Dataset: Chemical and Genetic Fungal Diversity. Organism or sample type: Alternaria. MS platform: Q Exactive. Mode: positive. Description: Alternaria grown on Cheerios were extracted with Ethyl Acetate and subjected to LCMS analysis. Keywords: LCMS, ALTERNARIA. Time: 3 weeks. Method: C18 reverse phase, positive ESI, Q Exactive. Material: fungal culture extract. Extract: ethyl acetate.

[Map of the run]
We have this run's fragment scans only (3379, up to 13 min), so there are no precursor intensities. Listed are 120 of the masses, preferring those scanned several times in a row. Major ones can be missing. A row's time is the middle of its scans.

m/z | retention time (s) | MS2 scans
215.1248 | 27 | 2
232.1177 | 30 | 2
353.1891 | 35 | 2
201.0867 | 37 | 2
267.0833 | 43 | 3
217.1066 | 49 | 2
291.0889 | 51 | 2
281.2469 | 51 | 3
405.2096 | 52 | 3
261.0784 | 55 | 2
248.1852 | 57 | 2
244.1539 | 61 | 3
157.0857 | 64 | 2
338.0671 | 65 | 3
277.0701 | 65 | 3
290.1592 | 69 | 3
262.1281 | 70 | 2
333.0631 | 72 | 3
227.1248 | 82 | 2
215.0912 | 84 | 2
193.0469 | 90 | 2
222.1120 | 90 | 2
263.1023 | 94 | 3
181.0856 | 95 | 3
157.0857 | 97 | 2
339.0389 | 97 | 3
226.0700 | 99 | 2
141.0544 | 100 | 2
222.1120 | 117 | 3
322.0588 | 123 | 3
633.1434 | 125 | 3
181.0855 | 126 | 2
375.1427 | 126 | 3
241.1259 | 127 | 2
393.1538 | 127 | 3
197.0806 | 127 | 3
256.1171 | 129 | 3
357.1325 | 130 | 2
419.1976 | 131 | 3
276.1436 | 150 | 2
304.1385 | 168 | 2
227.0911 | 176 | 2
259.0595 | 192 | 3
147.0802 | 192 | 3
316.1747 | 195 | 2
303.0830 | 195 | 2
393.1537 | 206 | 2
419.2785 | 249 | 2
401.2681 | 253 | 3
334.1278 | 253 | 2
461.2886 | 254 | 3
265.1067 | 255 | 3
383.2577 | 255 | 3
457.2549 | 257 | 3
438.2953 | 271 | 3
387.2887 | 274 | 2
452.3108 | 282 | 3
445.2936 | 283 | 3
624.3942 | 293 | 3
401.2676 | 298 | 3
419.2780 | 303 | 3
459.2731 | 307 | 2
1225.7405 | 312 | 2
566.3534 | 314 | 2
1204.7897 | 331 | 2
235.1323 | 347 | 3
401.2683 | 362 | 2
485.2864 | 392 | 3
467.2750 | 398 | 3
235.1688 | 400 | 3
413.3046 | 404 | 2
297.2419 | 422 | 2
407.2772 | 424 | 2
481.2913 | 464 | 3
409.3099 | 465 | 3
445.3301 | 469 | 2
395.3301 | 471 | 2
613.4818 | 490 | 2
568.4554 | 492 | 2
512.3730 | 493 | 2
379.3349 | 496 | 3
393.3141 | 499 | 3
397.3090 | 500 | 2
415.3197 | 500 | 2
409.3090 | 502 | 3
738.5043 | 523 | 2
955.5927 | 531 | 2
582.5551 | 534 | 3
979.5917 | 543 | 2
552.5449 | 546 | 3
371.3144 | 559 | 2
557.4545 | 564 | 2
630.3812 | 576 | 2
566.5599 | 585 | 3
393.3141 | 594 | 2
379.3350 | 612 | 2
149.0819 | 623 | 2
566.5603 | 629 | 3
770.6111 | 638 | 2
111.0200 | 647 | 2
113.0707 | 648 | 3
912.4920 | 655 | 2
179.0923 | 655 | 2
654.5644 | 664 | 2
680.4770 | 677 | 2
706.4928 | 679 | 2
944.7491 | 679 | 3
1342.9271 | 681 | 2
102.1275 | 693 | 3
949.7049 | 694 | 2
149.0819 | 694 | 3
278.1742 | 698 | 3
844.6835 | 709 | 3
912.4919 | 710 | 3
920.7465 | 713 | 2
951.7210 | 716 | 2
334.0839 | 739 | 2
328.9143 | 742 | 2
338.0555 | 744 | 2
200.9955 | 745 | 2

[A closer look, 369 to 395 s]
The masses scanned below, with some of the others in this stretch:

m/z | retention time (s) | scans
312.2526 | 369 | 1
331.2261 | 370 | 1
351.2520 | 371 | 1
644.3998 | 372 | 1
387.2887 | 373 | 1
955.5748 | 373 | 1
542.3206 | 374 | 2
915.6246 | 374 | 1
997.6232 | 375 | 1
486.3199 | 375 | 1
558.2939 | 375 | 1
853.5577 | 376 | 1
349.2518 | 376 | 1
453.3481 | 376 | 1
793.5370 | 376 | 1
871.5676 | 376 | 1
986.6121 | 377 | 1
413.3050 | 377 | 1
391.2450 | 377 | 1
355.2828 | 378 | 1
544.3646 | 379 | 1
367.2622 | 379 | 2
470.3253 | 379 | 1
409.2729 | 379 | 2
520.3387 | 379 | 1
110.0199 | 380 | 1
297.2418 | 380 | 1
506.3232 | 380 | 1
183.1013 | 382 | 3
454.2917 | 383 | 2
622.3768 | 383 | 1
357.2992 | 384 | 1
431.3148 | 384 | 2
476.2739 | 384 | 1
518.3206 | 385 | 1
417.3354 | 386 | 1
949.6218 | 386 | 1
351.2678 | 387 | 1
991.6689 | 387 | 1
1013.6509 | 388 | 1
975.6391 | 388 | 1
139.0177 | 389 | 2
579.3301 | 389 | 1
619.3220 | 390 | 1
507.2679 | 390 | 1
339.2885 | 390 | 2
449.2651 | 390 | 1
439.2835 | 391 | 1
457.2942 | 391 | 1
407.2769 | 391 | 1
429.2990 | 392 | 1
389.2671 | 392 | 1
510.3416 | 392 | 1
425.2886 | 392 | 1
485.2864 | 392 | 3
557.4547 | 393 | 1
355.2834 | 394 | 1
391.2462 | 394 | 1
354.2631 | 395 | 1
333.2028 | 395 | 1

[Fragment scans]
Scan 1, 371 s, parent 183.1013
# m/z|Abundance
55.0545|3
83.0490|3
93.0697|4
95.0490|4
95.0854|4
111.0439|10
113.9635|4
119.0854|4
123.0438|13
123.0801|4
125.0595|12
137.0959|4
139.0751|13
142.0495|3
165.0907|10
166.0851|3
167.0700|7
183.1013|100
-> Likely formula C10H14O3 ([M+H]+, ion C10H15O3+).
Peaks: 183.1013: C10H15O3+ precursor | 167.0700: C9H11O3+ (loss of CH4) | 165.0907: C10H13O2+ (loss of H2O) | 139.0751: C8H11O2+ (loss of C2H4O) | 137.0959: C9H13O+ (loss of CH2O2) | 125.0595: C7H9O2+ (loss of C3H6O) | 123.0801: C8H11O+ (loss of C2H4O2) | 123.0438: C7H7O2+ (loss of C3H8O) | 119.0854: C9H11+ (loss of CH2O2 + H2O) | 111.0439: C6H7O2+ (loss of C4H8O) | 95.0854: C7H11+ (loss of C3H4O3) | 95.0490: C6H7O+ (loss of C4H8O2) | 93.0697: C7H9+ (loss of C3H6O3) | 83.0490: C5H7O+ | 55.0545: C4H7+

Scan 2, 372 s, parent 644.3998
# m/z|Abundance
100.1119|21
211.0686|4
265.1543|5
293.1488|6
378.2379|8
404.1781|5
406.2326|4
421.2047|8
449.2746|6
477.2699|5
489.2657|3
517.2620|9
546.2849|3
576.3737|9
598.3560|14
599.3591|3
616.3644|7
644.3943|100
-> Tentative composition C32H55N5NaO7+. This ion alone may not settle the call.
Peaks: 644.3943: C32H55N5NaO7+ precursor | 598.3560: C30H49N5NaO6+ (loss of C2H6O) | 517.2620: C24H38N4NaO7+ | 489.2657: C23H38N4NaO6+ | 477.2699: C24H37N4O6+ | 449.2746: C23H37N4O5+ | 421.2047: C18H30N4NaO6+ | 406.2326: C21H32N3O5+ | 404.1781: C18H27N3NaO6+ | 378.2379: C20H32N3O4+ | 293.1488: C15H21N2O4+ | 265.1543: C14H21N2O3+ | 211.0686: C7H12N2NaO4+ | 100.1119: C6H14N+

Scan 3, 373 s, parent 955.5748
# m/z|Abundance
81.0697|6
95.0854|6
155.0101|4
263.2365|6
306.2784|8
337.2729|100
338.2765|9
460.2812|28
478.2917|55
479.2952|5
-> Tentative composition C46H89N2O14P2+.
Peaks: 478.2917: C23H45NO7P+ | 460.2812: C23H43NO6P+ | 337.2729: C21H37O3+ | 306.2784: C20H36NO+ | 263.2365: C18H31O+ | 155.0101: C3H8O5P+ | 95.0854: C7H11+ | 81.0697: C6H9+

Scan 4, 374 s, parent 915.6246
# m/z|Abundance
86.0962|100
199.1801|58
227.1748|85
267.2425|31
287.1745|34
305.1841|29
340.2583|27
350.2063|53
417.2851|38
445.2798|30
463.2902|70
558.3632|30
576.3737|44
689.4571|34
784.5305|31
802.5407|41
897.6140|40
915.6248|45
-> Tentative composition C48H83N8O9+. This scan alone may not settle the call.
Peaks: 915.6248: C48H83N8O9+ precursor | 897.6140: C48H81N8O8+ (loss of H2O) | 802.5407: C42H72N7O8+ | 784.5305: C42H70N7O7+ | 689.4571: C36H61N6O7+ | 576.3737: C30H50N5O6+ | 350.2063: C18H28N3O4+ | 340.2583: C18H34N3O3+ | 305.1841: C15H23N5O2+• | 287.1745: C17H23N2O2+ | 267.2425: C16H31N2O+ | 227.1748: C12H23N2O2+ | 199.1801: C11H23N2O+ | 86.0962: C5H12N+

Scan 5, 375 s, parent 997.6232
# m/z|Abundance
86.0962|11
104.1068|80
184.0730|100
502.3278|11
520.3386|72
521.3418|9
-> By mass alone: 104.1068 C5H14NO+, 86.0962 C5H12N+. Often a marker: 104.1068 (choline); isomers are possible.

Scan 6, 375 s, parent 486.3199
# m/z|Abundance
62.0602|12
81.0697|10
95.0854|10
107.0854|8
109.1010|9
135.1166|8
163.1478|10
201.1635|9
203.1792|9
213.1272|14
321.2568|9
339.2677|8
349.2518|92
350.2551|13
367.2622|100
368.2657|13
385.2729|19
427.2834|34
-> Tentative composition C29H44NO5+.
Peaks: 427.2834: C27H39O4+ (loss of C2H5NO) | 385.2729: C25H37O3+ | 367.2622: C25H35O2+ | 349.2518: C25H33O+ | 339.2677: C24H35O+ | 321.2568: C24H33+ | 213.1272: C15H17O+ | 203.1792: C15H23+ | 201.1635: C15H21+ | 163.1478: C12H19+ | 135.1166: C10H15+ | 109.1010: C8H13+ | 107.0854: C8H11+ | 95.0854: C7H11+ | 81.0697: C6H9+

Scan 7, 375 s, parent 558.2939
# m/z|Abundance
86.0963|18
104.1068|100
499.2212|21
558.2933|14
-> A weak lead: LPC 18:2, C26H50NO7P, [M+K]+.
Peaks: 558.2933: C26H50KNO7P+ precursor | 499.2212: C23H41KO7P+ (loss of C3H9N) | 104.1068: C5H14NO+ | 86.0963: C5H12N+

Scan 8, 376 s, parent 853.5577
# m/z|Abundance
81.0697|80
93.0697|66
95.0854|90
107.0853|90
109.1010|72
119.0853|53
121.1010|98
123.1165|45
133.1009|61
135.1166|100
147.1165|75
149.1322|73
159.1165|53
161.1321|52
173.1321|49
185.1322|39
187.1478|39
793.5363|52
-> Tentative composition C54H77O8+. This ion alone may not settle the call.
Peaks: 793.5363: C52H73O6+ (loss of C2H4O2) | 187.1478: C14H19+ | 185.1322: C14H17+ | 173.1321: C13H17+ | 161.1321: C12H17+ | 159.1165: C12H15+ | 149.1322: C11H17+ | 147.1165: C11H15+ | 135.1166: C10H15+ | 133.1009: C10H13+ | 123.1165: C9H15+ | 121.1010: C9H13+ | 119.0853: C9H11+ | 109.1010: C8H13+ | 107.0853: C8H11+ | 95.0854: C7H11+ | 93.0697: C7H9+ | 81.0697: C6H9+

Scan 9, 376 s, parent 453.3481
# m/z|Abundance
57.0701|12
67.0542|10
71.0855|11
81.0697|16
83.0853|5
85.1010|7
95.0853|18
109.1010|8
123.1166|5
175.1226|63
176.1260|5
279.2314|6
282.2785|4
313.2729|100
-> Tentative composition C29H45N2O2+. This scan alone may not settle the call.
Peaks: 282.2785: C18H36NO+ | 279.2314: C18H31O2+ | 175.1226: C11H15N2+ | 123.1166: C9H15+ | 109.1010: C8H13+ | 95.0853: C7H11+ | 85.1010: C6H13+ | 83.0853: C6H11+ | 81.0697: C6H9+ | 71.0855: C5H11+ | 67.0542: C5H7+ | 57.0701: C4H9+

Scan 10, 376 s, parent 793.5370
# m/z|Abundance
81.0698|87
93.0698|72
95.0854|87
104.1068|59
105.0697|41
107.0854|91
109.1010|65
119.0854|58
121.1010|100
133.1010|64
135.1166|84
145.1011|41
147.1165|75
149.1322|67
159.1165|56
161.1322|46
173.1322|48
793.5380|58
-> By mass alone: 173.1322 C13H17+, 161.1322 C12H17+, 159.1165 C12H15+, 149.1322 C11H17+, 147.1165 C11H15+, 145.1011 C11H13+, 135.1166 C10H15+, 133.1010 C10H13+, 121.1010 C9H13+, 119.0854 C9H11+, 109.1010 C8H13+, 107.0854 C8H11+, 105.0697 C8H9+, 104.1068 C5H14NO+, 95.0854 C7H11+, 93.0698 C7H9+, 81.0698 C6H9+. Often a marker: 104.1068 (choline); isomers are possible.

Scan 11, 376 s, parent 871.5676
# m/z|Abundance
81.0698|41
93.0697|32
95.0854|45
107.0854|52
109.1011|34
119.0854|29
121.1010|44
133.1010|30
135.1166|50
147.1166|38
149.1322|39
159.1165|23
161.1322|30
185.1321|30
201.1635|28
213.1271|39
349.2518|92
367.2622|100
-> By mass alone: 161.1322 C12H17+, 159.1165 C12H15+, 149.1322 C11H17+, 147.1166 C11H15+, 135.1166 C10H15+, 133.1010 C10H13+, 121.1010 C9H13+, 119.0854 C9H11+, 109.1011 C8H13+, 107.0854 C8H11+, 95.0854 C7H11+, 93.0697 C7H9+, 81.0698 C6H9+.

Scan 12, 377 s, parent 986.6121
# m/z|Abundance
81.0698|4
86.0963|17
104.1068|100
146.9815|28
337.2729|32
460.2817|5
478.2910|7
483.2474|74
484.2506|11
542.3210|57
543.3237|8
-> By mass alone: 104.1068 C5H14NO+, 86.0963 C5H12N+. Often a marker: 104.1068 (choline); isomers are possible.

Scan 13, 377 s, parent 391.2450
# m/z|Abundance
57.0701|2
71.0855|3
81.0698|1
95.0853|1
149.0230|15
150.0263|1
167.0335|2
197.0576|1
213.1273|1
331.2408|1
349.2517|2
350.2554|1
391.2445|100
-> Likely formula C21H36O5 ([M+Na]+, ion C21H36NaO5+).
Peaks: 391.2445: C21H36NaO5+ precursor | 213.1273: C15H17O+ | 167.0335: C8H7O4+ | 149.0230: C8H5O3+ | 95.0853: C7H11+ | 81.0698: C6H9+ | 71.0855: C5H11+ | 57.0701: C4H9+

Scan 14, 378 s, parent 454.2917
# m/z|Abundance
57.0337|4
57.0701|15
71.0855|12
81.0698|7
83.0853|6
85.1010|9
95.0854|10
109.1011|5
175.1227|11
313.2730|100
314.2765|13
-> Level 3: LPE 16:0 | C21H44NO7P | [M+H]+.
Peaks: 313.2730: C19H37O3+ | 109.1011: C8H13+ | 95.0854: C7H11+ | 85.1010: C6H13+ | 83.0853: C6H11+ | 81.0698: C6H9+ | 71.0855: C5H11+ | 57.0701: C4H9+ | 57.0337: C3H5O+

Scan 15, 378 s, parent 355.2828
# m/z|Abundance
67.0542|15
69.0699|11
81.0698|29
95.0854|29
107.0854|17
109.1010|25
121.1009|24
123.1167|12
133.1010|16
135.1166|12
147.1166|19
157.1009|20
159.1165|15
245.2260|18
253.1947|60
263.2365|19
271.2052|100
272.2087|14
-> Likely formula C21H38O4 ([M+H]+, ion C21H39O4+).
Peaks: 271.2052: C19H27O+ | 263.2365: C18H31O+ (loss of C3H8O3) | 253.1947: C19H25+ | 245.2260: C18H29+ | 159.1165: C12H15+ | 157.1009: C12H13+ | 147.1166: C11H15+ | 135.1166: C10H15+ | 133.1010: C10H13+ | 123.1167: C9H15+ | 121.1009: C9H13+ | 109.1010: C8H13+ | 107.0854: C8H11+ | 95.0854: C7H11+ | 81.0698: C6H9+ | 69.0699: C5H9+ | 67.0542: C5H7+

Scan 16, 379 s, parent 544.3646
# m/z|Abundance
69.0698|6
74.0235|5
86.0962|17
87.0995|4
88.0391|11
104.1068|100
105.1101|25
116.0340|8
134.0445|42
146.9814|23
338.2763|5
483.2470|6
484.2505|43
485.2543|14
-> By mass alone: 116.0340 C4H6NO3+, 104.1068 C5H14NO+, 88.0391 C3H6NO2+, 86.0962 C5H12N+, 74.0235 C2H4NO2+, 69.0698 C5H9+. Often a marker: 104.1068 (choline), 86.0962 (leucine or isoleucine immonium); isomers are possible.

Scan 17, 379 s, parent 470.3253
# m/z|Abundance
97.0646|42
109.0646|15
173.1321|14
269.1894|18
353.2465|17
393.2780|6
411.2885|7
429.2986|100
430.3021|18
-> Tentative composition C29H44NO4+. This ion alone may not settle the call.
Peaks: 429.2986: C27H41O4+ (loss of C2H3N) | 411.2885: C27H39O3+ (loss of C2H5NO) | 393.2780: C27H37O2+ (loss of C2H7NO2) | 353.2465: C24H33O2+ | 269.1894: C19H25O+ | 173.1321: C13H17+ | 109.0646: C7H9O+ | 97.0646: C6H9O+

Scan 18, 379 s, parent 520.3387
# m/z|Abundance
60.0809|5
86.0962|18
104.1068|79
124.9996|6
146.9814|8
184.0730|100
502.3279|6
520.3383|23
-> Comes out with scan 7, and the two masses fit one molecule, C26H50NO7P, as [M+K]+ there and [M+H]+ here. That would make the ion C26H51NO7P+.
Peaks: 520.3383: C26H51NO7P+ precursor | 502.3279: C26H49NO6P+ (loss of H2O) | 184.0730: C5H15NO4P+ | 124.9996: C2H6O4P+ | 104.1068: C5H14NO+ | 86.0962: C5H12N+ | 60.0809: C3H10N+

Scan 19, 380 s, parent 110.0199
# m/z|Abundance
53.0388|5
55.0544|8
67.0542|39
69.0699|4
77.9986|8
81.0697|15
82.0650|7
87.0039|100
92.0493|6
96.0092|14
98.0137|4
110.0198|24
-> No annotation.

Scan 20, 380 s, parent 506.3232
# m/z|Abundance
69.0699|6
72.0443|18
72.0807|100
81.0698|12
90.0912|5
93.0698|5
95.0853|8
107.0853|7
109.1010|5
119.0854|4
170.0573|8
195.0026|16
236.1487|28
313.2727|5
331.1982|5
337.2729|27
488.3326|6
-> Tentative composition C25H49NO7P+.
Peaks: 337.2729: C21H37O3+ | 313.2727: C19H37O3+ | 170.0573: C4H13NO4P+ | 119.0854: C9H11+ | 109.1010: C8H13+ | 107.0853: C8H11+ | 95.0853: C7H11+ | 93.0698: C7H9+ | 90.0912: C4H12NO+ | 81.0698: C6H9+ | 72.0807: C4H10N+ | 72.0443: C3H6NO+ | 69.0699: C5H9+

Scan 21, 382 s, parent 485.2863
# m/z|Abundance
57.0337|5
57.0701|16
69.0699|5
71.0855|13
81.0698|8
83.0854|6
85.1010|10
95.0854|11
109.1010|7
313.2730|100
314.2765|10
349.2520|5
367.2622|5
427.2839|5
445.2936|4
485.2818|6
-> A weak lead: LPG 16:0, C22H45O9P, [M+H]+.
Peaks: 485.2818: C22H46O9P+ precursor | 313.2730: C19H37O3+ | 109.1010: C8H13+ | 95.0854: C7H11+ | 85.1010: C6H13+ | 83.0854: C6H11+ | 81.0698: C6H9+ | 71.0855: C5H11+ | 69.0699: C5H9+ | 57.0701: C4H9+ | 57.0337: C3H5O+

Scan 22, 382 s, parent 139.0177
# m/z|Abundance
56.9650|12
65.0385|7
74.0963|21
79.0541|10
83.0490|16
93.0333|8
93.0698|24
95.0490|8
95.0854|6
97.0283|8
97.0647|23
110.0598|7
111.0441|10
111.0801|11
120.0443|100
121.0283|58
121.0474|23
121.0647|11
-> Probably not a sample metabolite as such: calcium adduct ion, CaC4H7N2O+. This scan alone may not settle the call.

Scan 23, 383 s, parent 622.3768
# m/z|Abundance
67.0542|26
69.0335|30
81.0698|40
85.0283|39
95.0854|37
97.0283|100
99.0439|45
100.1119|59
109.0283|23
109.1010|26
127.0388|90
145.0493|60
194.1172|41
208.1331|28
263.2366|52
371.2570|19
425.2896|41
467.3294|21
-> Composition C30H56NO12+; not identified further.
Peaks: 425.2896: C24H41O6+ | 263.2366: C18H31O+ | 208.1331: C12H18NO2+ | 194.1172: C11H16NO2+ | 145.0493: C6H9O4+ | 127.0388: C6H7O3+ | 109.1010: C8H13+ | 109.0283: C6H5O2+ | 99.0439: C5H7O2+ | 97.0283: C5H5O2+ | 95.0854: C7H11+ | 85.0283: C4H5O2+ | 81.0698: C6H9+ | 69.0335: C4H5O+ | 67.0542: C5H7+

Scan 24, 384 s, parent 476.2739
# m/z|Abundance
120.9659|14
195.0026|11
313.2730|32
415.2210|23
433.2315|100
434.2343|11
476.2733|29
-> Elutes with scan 14, and the two masses fit one molecule, C21H44NO7P, as [M+H]+ there and [M+Na]+ here. [M+Na]+ of LPE 16:0, C21H44NO7P; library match, given at the level the spectrum supports. The spectrum gives chain length, not branching or attachment site.
Peaks: 476.2733: C21H44NNaO7P+ precursor | 433.2315: C19H39NaO7P+ (loss of C2H5N) | 415.2210: C19H37NaO6P+ (loss of C2H7NO) | 313.2730: C19H37O3+ | 195.0026: C3H9NaO6P+

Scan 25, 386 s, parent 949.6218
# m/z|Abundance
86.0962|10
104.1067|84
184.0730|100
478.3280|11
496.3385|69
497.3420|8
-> By mass alone: 104.1067 C5H14NO+, 86.0962 C5H12N+. Often a marker: 104.1067 (choline); isomers are possible.

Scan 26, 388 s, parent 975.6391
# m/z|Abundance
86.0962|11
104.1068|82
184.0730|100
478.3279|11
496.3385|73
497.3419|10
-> By mass alone: 104.1068 C5H14NO+, 86.0962 C5H12N+. Often a marker: 104.1068 (choline); isomers are possible.

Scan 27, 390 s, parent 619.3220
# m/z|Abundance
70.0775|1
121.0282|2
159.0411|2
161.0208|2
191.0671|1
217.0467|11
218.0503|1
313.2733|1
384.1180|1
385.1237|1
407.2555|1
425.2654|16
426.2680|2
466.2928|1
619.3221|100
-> Likely formula C35H48O8 ([M+Na]+, ion C35H48NaO8+).
Peaks: 619.3221: C35H48NaO8+ precursor | 425.2654: C25H38NaO4+ | 407.2555: C25H36NaO3+ | 385.1237: C19H22NaO7+ | 313.2733: C19H37O3+ | 217.0467: C10H10NaO4+ | 191.0671: C9H12NaO3+ | 161.0208: C7H6NaO3+ | 159.0411: C8H8NaO2+ | 121.0282: C7H5O2+

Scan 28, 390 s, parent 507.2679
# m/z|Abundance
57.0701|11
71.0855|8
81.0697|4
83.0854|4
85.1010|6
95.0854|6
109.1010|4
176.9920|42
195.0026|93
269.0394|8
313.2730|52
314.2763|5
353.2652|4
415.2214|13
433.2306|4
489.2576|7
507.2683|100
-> Appears at about the same time as scan 21, and the two masses fit one molecule, C22H45O9P, as [M+H]+ there and [M+Na]+ here. [M+Na]+ of LPG 16:0, C22H45O9P.
Peaks: 507.2683: C22H45NaO9P+ precursor | 489.2576: C22H43NaO8P+ (loss of H2O) | 433.2306: C19H39NaO7P+ (loss of C3H6O2) | 415.2214: C19H37NaO6P+ (loss of C3H8O3) | 353.2652: C19H38NaO4+ | 313.2730: C19H37O3+ | 269.0394: C6H15NaO8P+ | 195.0026: C3H9NaO6P+ | 176.9920: C3H7NaO5P+ | 109.1010: C8H13+ | 95.0854: C7H11+ | 85.1010: C6H13+ | 83.0854: C6H11+ | 81.0697: C6H9+ | 71.0855: C5H11+ | 57.0701: C4H9+

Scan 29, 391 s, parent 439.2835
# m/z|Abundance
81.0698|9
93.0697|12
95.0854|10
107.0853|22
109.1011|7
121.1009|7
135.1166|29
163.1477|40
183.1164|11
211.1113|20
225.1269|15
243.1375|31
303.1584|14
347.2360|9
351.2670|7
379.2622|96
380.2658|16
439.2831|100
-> Likely formula C28H38O4 ([M+H]+, ion C28H39O4+). This scan alone may not settle the call.
Peaks: 439.2831: C28H39O4+ precursor | 379.2622: C26H35O2+ (loss of C2H4O2) | 351.2670: C25H35O+ (loss of C3H4O3) | 347.2360: C25H31O+ (loss of C3H8O3) | 303.1584: C18H23O4+ | 243.1375: C16H19O2+ | 225.1269: C16H17O+ | 211.1113: C15H15O+ | 183.1164: C14H15+ | 163.1477: C12H19+ | 135.1166: C10H15+ | 121.1009: C9H13+ | 109.1011: C8H13+ | 107.0853: C8H11+ | 95.0854: C7H11+ | 93.0697: C7H9+ | 81.0698: C6H9+
Possible structures for C28H38O4 [M+H]+ (probability): CC(C=CC(C)C1CCC2C3=CC(=O)C4=CC(=O)CCC4(C)C3CCC21C)C(C)C(=O)O (in silico): 0.15 | CC(C=CC(C)C1CCC2C3=C(CCC21C)C1(C)CCC(=O)CC1=CC3=O)C(C)C(=O)O (in silico): 0.03 | none of these: 0.82

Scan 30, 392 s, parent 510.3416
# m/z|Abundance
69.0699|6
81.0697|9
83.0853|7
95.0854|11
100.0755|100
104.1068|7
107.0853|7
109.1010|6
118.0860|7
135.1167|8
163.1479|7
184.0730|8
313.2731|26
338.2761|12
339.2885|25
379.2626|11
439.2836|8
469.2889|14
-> Ranked ion formulas (unconfirmed): C28H48NO7+, score 0.65. Assuming C28H48NO7+: assigned product ions: 439.2836 C28H39O4+, 379.2626 C26H35O2+, 339.2885 C21H39O3+, 313.2731 C19H37O3+, 163.1479 C12H19+, 135.1167 C10H15+, 118.0860 C5H12NO2+, 109.1010 C8H13+, 107.0853 C8H11+, 104.1068 C5H14NO+, 100.0755 C5H10NO+, 95.0854 C7H11+, 83.0853 C6H11+, 81.0697 C6H9+, 69.0699 C5H9+.

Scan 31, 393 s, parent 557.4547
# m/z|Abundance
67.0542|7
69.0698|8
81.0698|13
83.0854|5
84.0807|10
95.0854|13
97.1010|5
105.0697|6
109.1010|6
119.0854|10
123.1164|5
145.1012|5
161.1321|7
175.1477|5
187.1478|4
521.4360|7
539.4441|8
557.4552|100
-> Neutral losses: H2O to 539.4441. By mass alone: 161.1321 C12H17+, 145.1012 C11H13+, 123.1164 C9H15+, 119.0854 C9H11+, 109.1010 C8H13+, 105.0697 C8H9+, 97.1010 C7H13+, 95.0854 C7H11+, 84.0807 C5H10N+, 83.0854 C6H11+, 81.0698 C6H9+, 69.0698 C5H9+, 67.0542 C5H7+. Often a marker: 84.0807 (lysine or pipecolate immonium); isomers are possible.

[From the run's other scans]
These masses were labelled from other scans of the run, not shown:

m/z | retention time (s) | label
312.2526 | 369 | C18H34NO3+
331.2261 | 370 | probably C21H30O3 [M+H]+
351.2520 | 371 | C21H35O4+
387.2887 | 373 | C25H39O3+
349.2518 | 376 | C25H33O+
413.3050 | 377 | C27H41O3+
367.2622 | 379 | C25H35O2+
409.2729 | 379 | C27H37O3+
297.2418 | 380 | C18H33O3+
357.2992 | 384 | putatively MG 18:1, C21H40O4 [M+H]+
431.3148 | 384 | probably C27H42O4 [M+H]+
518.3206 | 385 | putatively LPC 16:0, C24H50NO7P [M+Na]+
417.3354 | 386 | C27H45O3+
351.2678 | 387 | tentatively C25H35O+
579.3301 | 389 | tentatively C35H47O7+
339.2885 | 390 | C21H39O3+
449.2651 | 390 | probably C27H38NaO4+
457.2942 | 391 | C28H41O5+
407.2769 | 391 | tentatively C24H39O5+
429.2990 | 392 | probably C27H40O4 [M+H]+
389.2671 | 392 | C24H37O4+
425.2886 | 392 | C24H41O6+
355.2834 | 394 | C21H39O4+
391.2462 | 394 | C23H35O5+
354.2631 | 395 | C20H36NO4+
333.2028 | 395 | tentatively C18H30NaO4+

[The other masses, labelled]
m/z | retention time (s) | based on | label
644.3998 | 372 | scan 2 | tentatively C32H55N5NaO7+
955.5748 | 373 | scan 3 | tentatively C46H89N2O14P2+
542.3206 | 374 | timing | probably [M+Na]+ of the molecule that gives 558.2939 (tentatively LPC 18:2)
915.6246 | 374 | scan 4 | tentatively C48H83N8O9+
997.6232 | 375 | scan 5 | unassigned
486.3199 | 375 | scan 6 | tentatively C29H44NO5+
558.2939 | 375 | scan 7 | tentatively LPC 18:2, C26H50NO7P [M+K]+
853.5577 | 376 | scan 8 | tentatively C54H77O8+
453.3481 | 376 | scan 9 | tentatively C29H45N2O2+
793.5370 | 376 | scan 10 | unassigned
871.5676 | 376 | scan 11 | unassigned
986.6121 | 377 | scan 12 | unassigned
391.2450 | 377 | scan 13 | probably C21H36O5 [M+Na]+
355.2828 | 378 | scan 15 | probably C21H38O4 [M+H]+
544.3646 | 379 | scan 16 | unassigned
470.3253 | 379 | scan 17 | tentatively C29H44NO4+
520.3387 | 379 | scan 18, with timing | probably [M+H]+ of the molecule that gives 558.2939 (tentatively LPC 18:2)
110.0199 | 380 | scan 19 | unassigned
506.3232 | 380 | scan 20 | tentatively C25H49NO7P+
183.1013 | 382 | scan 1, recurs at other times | probably C10H14O3 [M+H]+ (perhaps background, or a peak's tail)
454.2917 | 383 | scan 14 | LPE 16:0, C21H44NO7P [M+H]+
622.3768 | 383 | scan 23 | C30H56NO12+
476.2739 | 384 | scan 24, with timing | probably [M+Na]+ of the molecule that gives 454.2917 (LPE 16:0)
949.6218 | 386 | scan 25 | unassigned
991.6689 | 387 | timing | probably [2M+H]+ of the molecule that gives 518.3206 (putatively LPC 16:0)
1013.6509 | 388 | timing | probably [2M+Na]+ of the molecule that gives 518.3206 (putatively LPC 16:0)
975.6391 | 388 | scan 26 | unassigned
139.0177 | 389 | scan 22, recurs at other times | probably a calcium adduct ion (perhaps background, or a peak's tail)
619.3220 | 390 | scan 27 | probably C35H48O8 [M+Na]+
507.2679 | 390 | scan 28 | LPG 16:0, C22H45O9P [M+Na]+
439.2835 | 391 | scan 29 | probably C28H38O4 [M+H]+
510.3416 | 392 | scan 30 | unassigned
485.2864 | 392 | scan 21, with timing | probably [M+H]+ of the molecule that gives 507.2679 (LPG 16:0)
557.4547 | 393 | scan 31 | unassigned

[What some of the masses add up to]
- At 375 s, 3 masses probably come from one molecule, tentatively LPC 18:2 (C26H50NO7P): 558.2939 [M+K]+, 520.3387 [M+H]+ and 542.3206 [M+Na]+.
- At 383 s, 2 masses probably come from one molecule, LPE 16:0 (C21H44NO7P): 454.2917 [M+H]+ and 476.2739 [M+Na]+.
- At 385 s, 3 masses probably come from one molecule, putatively LPC 16:0 (C24H50NO7P): 518.3206 [M+Na]+, 991.6689 [2M+H]+ and 1013.6509 [2M+Na]+.
- At 390 s, 2 masses probably come from one molecule, LPG 16:0 (C22H45O9P): 507.2679 [M+Na]+ and 485.2864 [M+H]+.